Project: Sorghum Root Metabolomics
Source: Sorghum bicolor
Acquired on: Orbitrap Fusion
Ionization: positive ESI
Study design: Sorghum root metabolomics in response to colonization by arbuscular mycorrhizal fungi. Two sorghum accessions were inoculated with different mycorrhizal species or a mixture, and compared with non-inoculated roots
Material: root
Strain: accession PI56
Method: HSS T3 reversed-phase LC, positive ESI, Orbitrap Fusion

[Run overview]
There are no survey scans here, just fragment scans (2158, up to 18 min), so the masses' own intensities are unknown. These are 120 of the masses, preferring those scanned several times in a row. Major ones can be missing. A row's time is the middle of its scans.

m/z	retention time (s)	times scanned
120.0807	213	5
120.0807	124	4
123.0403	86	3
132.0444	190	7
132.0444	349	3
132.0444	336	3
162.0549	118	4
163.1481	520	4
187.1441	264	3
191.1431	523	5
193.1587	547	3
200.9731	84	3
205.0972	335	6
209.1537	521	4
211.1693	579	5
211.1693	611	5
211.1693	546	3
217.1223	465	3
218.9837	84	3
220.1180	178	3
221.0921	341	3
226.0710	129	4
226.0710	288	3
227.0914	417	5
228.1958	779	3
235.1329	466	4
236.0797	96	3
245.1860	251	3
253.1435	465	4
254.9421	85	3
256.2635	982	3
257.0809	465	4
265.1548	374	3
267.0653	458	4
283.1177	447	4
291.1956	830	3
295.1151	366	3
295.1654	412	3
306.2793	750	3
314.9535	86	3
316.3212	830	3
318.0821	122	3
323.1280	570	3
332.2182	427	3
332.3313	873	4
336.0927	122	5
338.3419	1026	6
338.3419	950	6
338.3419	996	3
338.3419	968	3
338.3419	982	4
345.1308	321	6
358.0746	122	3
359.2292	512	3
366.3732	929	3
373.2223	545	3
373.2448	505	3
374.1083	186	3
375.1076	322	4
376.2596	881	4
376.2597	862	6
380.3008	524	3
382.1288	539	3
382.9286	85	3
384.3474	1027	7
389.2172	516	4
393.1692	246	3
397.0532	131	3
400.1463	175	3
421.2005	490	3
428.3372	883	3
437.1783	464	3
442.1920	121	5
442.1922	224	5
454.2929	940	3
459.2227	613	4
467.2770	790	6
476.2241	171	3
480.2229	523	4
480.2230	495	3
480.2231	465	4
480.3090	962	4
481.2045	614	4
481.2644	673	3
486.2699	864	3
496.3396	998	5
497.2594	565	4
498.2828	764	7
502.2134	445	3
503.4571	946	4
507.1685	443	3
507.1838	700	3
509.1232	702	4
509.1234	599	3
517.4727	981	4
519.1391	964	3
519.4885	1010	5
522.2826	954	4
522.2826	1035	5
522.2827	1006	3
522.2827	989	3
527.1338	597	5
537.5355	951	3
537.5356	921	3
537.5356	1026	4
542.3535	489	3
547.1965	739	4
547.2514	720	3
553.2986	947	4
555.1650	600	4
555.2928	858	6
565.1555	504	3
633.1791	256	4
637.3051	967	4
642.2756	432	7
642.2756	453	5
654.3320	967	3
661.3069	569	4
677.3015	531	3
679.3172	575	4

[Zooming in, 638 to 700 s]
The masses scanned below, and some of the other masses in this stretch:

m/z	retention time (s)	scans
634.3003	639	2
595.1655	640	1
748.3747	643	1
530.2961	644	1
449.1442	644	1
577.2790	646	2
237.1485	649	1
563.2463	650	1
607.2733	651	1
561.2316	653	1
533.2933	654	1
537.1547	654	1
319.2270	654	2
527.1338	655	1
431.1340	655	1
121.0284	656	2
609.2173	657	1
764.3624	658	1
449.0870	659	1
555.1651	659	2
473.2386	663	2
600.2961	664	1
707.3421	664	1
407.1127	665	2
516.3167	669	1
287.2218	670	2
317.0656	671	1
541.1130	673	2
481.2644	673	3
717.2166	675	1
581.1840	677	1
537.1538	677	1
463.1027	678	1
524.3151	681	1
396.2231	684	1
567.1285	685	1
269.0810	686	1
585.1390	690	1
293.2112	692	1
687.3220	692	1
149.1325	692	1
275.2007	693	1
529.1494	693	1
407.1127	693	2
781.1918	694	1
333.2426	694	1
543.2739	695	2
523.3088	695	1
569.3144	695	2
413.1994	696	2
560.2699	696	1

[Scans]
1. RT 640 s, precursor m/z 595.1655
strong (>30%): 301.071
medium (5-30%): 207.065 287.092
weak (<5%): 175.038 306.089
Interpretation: The ion is C27H31O15+.

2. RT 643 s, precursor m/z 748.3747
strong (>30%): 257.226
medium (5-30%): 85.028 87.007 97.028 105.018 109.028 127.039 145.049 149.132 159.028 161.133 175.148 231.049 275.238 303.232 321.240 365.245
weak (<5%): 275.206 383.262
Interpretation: Ion C35H58NO16+, likely [M+NH4]+ of C35H54O16; structure open.
Annotated peaks: 85.028 = C4H5O2+ | 87.007 = C3H3O3+ | 97.028 = C5H5O2+ | 105.018 = C3H5O4+ | 109.028 = C6H5O2+ | 127.039 = C6H7O3+ | 145.049 = C6H9O4+ | 149.132 = C11H17+ | 159.028 = C6H7O5+ | 161.133 = C12H17+ | 175.148 = C13H19+ | 231.049 = C9H11O7+ | 257.226 = C19H29+ | 321.240 = C20H33O3+ | 383.262 = C18H39O8+

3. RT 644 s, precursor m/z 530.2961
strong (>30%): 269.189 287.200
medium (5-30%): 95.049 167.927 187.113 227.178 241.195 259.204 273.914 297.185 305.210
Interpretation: Ion C26H44NO10+, likely [M+NH4]+ of C26H40O10; structure open.
Annotated peaks: 95.049 = C6H7O+ | 227.178 = C17H23+ | 241.195 = C18H25+ | 259.204 = C18H27O+ | 269.189 = C19H25O+ | 287.200 = C19H27O2+ | 305.210 = C19H29O3+

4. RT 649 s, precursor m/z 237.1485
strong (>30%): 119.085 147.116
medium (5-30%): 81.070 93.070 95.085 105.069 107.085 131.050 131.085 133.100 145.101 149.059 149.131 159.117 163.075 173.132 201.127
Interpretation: Ion C14H21O3+, likely [M+H]+ of C14H20O3; structure open.
Annotated peaks: 81.070 = C6H9+ | 93.070 = C7H9+ | 95.085 = C7H11+ | 105.069 = C8H9+ | 107.085 = C8H11+ | 119.085 = C9H11+ | 131.085 = C10H11+ | 133.100 = C10H13+ | 145.101 = C11H13+ (loss of C3H8O3) | 147.116 = C11H15+ (loss of C3H6O3) | 149.059 = C9H9O2+ (loss of C5H12O) | 159.117 = C12H15+ (loss of C2H6O3) | 163.075 = C10H11O2+ (loss of C4H10O) | 173.132 = C13H17+ (loss of CH2O2 + H2O) | 201.127 = C14H17O+ (loss of 2 H2O)

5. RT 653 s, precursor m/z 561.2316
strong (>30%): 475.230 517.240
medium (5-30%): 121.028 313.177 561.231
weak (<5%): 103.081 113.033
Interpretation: Best ion formula, uncertain: C27H38NaO11+.

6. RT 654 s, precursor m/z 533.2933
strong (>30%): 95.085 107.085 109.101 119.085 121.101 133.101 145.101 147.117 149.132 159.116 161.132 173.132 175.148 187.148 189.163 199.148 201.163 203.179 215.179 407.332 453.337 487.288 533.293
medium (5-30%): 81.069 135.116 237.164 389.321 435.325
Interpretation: Level 4: C30H45O6S+.
Annotated peaks: 81.069 = C6H9+ | 95.085 = C7H11+ | 107.085 = C8H11+ | 109.101 = C8H13+ | 119.085 = C9H11+ | 121.101 = C9H13+ | 133.101 = C10H13+ | 135.116 = C10H15+ | 145.101 = C11H13+ | 147.117 = C11H15+ | 149.132 = C11H17+ | 159.116 = C12H15+ | 161.132 = C12H17+ | 173.132 = C13H17+ | 175.148 = C13H19+ | 187.148 = C14H19+ | 189.163 = C14H21+ | 199.148 = C15H19+ | 201.163 = C15H21+ | 203.179 = C15H23+ | 215.179 = C16H23+ | 435.325 = C30H43O2+ (loss of H2O4S) | 533.293 = precursor

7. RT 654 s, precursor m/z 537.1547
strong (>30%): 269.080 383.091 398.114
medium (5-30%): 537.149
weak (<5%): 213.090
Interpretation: Possibly a dimer of the ion at 269.080. Formula candidates: C32H25O8+, score 0.84. If right, neutral C32H24O8, [M+H]+. Assuming C32H25O8+: fragment formulas: 383.091 C24H15O5+, 269.080 C16H13O4+, 213.090 C14H13O2+. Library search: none.

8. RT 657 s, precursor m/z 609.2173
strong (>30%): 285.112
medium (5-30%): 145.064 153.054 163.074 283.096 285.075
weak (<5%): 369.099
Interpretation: Formula candidates: C29H37O14+, score 0.83. If right, neutral C29H36O14, [M+H]+. Assuming C29H37O14+: fragments: 285.112 C17H17O4+, 285.075 C16H13O5+, 283.096 C17H15O4+, 163.074 C10H11O2+, 153.054 C8H9O3+, 145.064 C10H9O+. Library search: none.

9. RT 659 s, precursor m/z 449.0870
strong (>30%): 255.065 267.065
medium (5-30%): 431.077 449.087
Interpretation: Formula candidates: C19H22NaO9S+, score 0.29. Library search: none.

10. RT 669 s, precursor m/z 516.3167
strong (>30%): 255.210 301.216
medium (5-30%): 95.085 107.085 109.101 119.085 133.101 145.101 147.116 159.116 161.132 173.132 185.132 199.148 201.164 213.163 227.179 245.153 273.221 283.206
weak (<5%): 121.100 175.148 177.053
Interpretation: Ion C26H46NO9+, likely [M+NH4]+ of C26H42O9; structure open.
Annotated peaks: 95.085 = C7H11+ | 107.085 = C8H11+ | 109.101 = C8H13+ | 119.085 = C9H11+ | 121.100 = C9H13+ | 133.101 = C10H13+ | 145.101 = C11H13+ | 147.116 = C11H15+ | 159.116 = C12H15+ | 161.132 = C12H17+ | 173.132 = C13H17+ | 175.148 = C13H19+ | 177.053 = C10H9O3+ | 185.132 = C14H17+ | 199.148 = C15H19+ | 201.164 = C15H21+ | 213.163 = C16H21+ | 227.179 = C17H23+ | 245.153 = C16H21O2+ | 255.210 = C19H27+ | 273.221 = C19H29O+

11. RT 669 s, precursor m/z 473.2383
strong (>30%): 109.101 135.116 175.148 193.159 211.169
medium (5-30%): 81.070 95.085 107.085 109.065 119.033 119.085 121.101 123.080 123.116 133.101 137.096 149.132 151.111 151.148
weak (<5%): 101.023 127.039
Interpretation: The ion is C23H37O10+. Class: Fatty Acyls.
Annotated peaks: 81.070 = C6H9+ | 95.085 = C7H11+ | 101.023 = C4H5O3+ | 107.085 = C8H11+ | 109.065 = C7H9O+ | 109.101 = C8H13+ | 119.033 = C4H7O4+ | 119.085 = C9H11+ | 121.101 = C9H13+ | 123.080 = C8H11O+ | 123.116 = C9H15+ | 127.039 = C6H7O3+ | 133.101 = C10H13+ | 135.116 = C10H15+ | 137.096 = C9H13O+ | 149.132 = C11H17+ | 151.111 = C10H15O+ | 151.148 = C11H19+ | 175.148 = C13H19+ | 193.159 = C13H21O+ | 211.169 = C13H23O2+

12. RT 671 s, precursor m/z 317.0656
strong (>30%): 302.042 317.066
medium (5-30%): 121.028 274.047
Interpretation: The ion is C16H13O7+.

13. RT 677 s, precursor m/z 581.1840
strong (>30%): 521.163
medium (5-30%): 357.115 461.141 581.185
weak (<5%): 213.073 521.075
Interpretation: Ion C25H34NaO14+, likely [M+Na]+ of C25H34O14; structure open.
Annotated peaks: 213.073 = C8H14NaO5+ | 357.115 = C14H22NaO9+ | 461.141 = C23H25O10+ | 521.163 = C25H29O12+ | 581.185 = precursor

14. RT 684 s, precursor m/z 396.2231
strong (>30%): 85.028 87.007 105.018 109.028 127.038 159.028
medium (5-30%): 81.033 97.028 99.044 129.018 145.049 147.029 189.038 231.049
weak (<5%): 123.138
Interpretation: Ion C17H34NO9+, likely [M+NH4]+ of C17H30O9; structure open. Class: Fatty Acyls.
Candidates for C17H30O9 [M+NH4]+, with the chance of each: CCCCCCCCOC1OC(COC(=O)CC(=O)O)C(O)C(O)C1O (in silico) (0.17) | something else (0.83)
Annotated peaks: 81.033 = C5H5O+ | 85.028 = C4H5O2+ | 87.007 = C3H3O3+ | 97.028 = C5H5O2+ | 99.044 = C5H7O2+ | 105.018 = C3H5O4+ | 109.028 = C6H5O2+ | 127.038 = C6H7O3+ | 129.018 = C5H5O4+ | 145.049 = C6H9O4+ | 147.029 = C5H7O5+ | 159.028 = C6H7O5+ | 189.038 = C7H9O6+

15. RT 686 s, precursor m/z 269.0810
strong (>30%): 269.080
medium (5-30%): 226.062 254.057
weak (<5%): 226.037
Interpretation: [M+H]+ of C16H12O4; a weak lead is Tectochrysin, COc1cc(O)c2c(=O)cc(-c3ccccc3)oc2c1 or something close to it.
Candidates, with the chance of each: Tectochrysin, COc1cc(O)c2c(=O)cc(-c3ccccc3)oc2c1 as [M+H]+ (0.27) | 8-Hydroxy-1-methoxy-3-methylanthraquinone, COc1cc(C)cc2c1C(=O)c1c(O)cccc1C2=O as [M+H]+ (0.04) | isosakuranetin, COc1ccc(C2CC(=O)c3c(O)cc(O)cc3O2)cc1 as [M+H-H2O]+ (0.03) | something else (0.66)
Annotated peaks: 226.062 = C14H10O3+• | 254.057 = C15H10O4+• | 269.080 = precursor

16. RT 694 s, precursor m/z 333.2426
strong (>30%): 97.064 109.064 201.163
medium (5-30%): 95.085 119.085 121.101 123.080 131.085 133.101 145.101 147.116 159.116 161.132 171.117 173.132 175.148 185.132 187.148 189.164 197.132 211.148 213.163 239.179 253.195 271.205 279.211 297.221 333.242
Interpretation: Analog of testosterone acetate (CC(=O)OC1CCC2C3CCC4=CC(=O)CCC4(C)C3CCC12C); mass difference +2.0157, +H2. 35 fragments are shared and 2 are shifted. Likely C21H32O3, observed as [M+H]+. Likely change: two more hydrogens (a reduced form). The formula is firmer than the structure.
Annotated peaks: 95.085 = C7H11+ | 97.064 = C6H9O+ | 109.064 = C7H9O+ | 119.085 = C9H11+ | 121.101 = C9H13+ | 123.080 = C8H11O+ | 131.085 = C10H11+ | 133.101 = C10H13+ | 145.101 = C11H13+ | 147.116 = C11H15+ | 159.116 = C12H15+ | 161.132 = C12H17+ | 171.117 = C13H15+ | 173.132 = C13H17+ | 175.148 = C13H19+ | 185.132 = C14H17+ | 187.148 = C14H19+ | 189.164 = C14H21+ | 201.163 = C15H21+ | 213.163 = C16H21+ | 253.195 = C19H25+ | 271.205 = C19H27O+ (loss of C2H6O2) | 333.242 = precursor

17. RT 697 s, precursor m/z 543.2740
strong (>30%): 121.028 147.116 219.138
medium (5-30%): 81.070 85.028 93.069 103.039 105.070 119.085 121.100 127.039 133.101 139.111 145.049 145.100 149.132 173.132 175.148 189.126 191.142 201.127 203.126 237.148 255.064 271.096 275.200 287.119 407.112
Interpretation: Formula candidates: C34H39O6+, score 0.74. Assuming C34H39O6+: fragments: 275.200 C18H27O2+, 271.096 C16H15O4+, 255.064 C15H11O4+, 237.148 C14H21O3+, 219.138 C14H19O2+, 203.126 C10H19O4+, 201.127 C14H17O+, 191.142 C13H19O+, 189.126 C13H17O+, 175.148 C13H19+, 173.132 C13H17+, 149.132 C11H17+, 147.116 C11H15+, 145.100 C11H13+, 145.049 C6H9O4+, 139.111 C9H15O+, 133.101 C10H13+, 127.039 C6H7O3+, 121.100 C9H13+, 121.028 C7H5O2+, 119.085 C9H11+, 105.070 C8H9+, 103.039 C4H7O3+, 93.069 C7H9+, 85.028 C4H5O2+, 81.070 C6H9+. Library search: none.

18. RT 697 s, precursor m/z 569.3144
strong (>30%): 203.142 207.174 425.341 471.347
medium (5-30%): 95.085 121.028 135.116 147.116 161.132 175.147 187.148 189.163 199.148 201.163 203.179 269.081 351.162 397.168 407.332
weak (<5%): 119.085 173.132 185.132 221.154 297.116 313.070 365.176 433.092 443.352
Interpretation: Ion C30H49O8S+, likely [M+H]+ of C30H48O8S; structure open.

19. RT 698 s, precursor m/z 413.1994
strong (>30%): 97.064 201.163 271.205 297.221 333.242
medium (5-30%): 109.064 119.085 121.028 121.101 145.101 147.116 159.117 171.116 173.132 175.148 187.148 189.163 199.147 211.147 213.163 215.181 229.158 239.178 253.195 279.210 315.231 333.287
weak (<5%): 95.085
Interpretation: Ion C21H33O6S+, likely [M+H]+ of C21H32O6S; structure open.
Annotated peaks: 95.085 = C7H11+ | 97.064 = C6H9O+ | 109.064 = C7H9O+ | 119.085 = C9H11+ | 121.028 = C7H5O2+ | 121.101 = C9H13+ | 145.101 = C11H13+ | 147.116 = C11H15+ | 159.117 = C12H15+ | 171.116 = C13H15+ | 173.132 = C13H17+ | 175.148 = C13H19+ | 187.148 = C14H19+ | 189.163 = C14H21+ | 199.147 = C15H19+ | 201.163 = C15H21+ | 211.147 = C16H19+ | 213.163 = C16H21+ | 229.158 = C16H21O+ | 239.178 = C18H23+ | 253.195 = C19H25+ | 271.205 = C19H27O+ | 315.231 = C21H31O2+ (loss of H2O4S)

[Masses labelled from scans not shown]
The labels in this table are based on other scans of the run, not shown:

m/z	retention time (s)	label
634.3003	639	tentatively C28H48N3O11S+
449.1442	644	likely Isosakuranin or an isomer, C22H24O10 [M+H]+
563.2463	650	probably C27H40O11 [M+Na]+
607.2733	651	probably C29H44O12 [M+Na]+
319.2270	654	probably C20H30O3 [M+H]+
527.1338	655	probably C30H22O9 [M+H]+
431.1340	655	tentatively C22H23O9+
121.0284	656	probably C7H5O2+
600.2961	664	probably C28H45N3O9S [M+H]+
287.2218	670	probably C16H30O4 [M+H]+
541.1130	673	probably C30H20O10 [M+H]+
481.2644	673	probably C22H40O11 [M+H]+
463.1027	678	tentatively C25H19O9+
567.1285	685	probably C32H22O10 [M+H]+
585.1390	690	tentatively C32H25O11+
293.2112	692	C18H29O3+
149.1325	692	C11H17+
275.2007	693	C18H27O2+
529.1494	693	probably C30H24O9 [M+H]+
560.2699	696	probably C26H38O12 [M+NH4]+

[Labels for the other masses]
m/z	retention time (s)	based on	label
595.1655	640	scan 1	probably C27H31O15+
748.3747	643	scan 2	probably C35H54O16 [M+NH4]+
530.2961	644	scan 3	probably C26H40O10 [M+NH4]+
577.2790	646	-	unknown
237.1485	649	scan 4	probably C14H20O3 [M+H]+
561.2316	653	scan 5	tentatively C27H38NaO11+
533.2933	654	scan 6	C30H45O6S+
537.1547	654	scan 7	unknown
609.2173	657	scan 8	unknown
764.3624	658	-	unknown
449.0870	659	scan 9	unknown
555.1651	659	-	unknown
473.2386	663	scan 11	C23H37O10+
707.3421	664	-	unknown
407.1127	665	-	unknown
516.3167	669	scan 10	probably C26H42O9 [M+NH4]+
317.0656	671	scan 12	probably C16H13O7+
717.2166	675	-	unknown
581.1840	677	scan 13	probably C25H34O14 [M+Na]+
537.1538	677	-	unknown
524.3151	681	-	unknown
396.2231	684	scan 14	probably C17H30O9 [M+NH4]+
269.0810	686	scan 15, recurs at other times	tentatively Tectochrysin or an isomer, C16H12O4 [M+H]+ (perhaps background, or a peak's tail)
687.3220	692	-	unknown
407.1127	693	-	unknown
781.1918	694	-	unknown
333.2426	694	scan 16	probably C21H32O3 [M+H]+
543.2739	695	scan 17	unknown
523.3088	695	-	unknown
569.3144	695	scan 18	probably C30H48O8S [M+H]+
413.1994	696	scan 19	probably C21H32O6S [M+H]+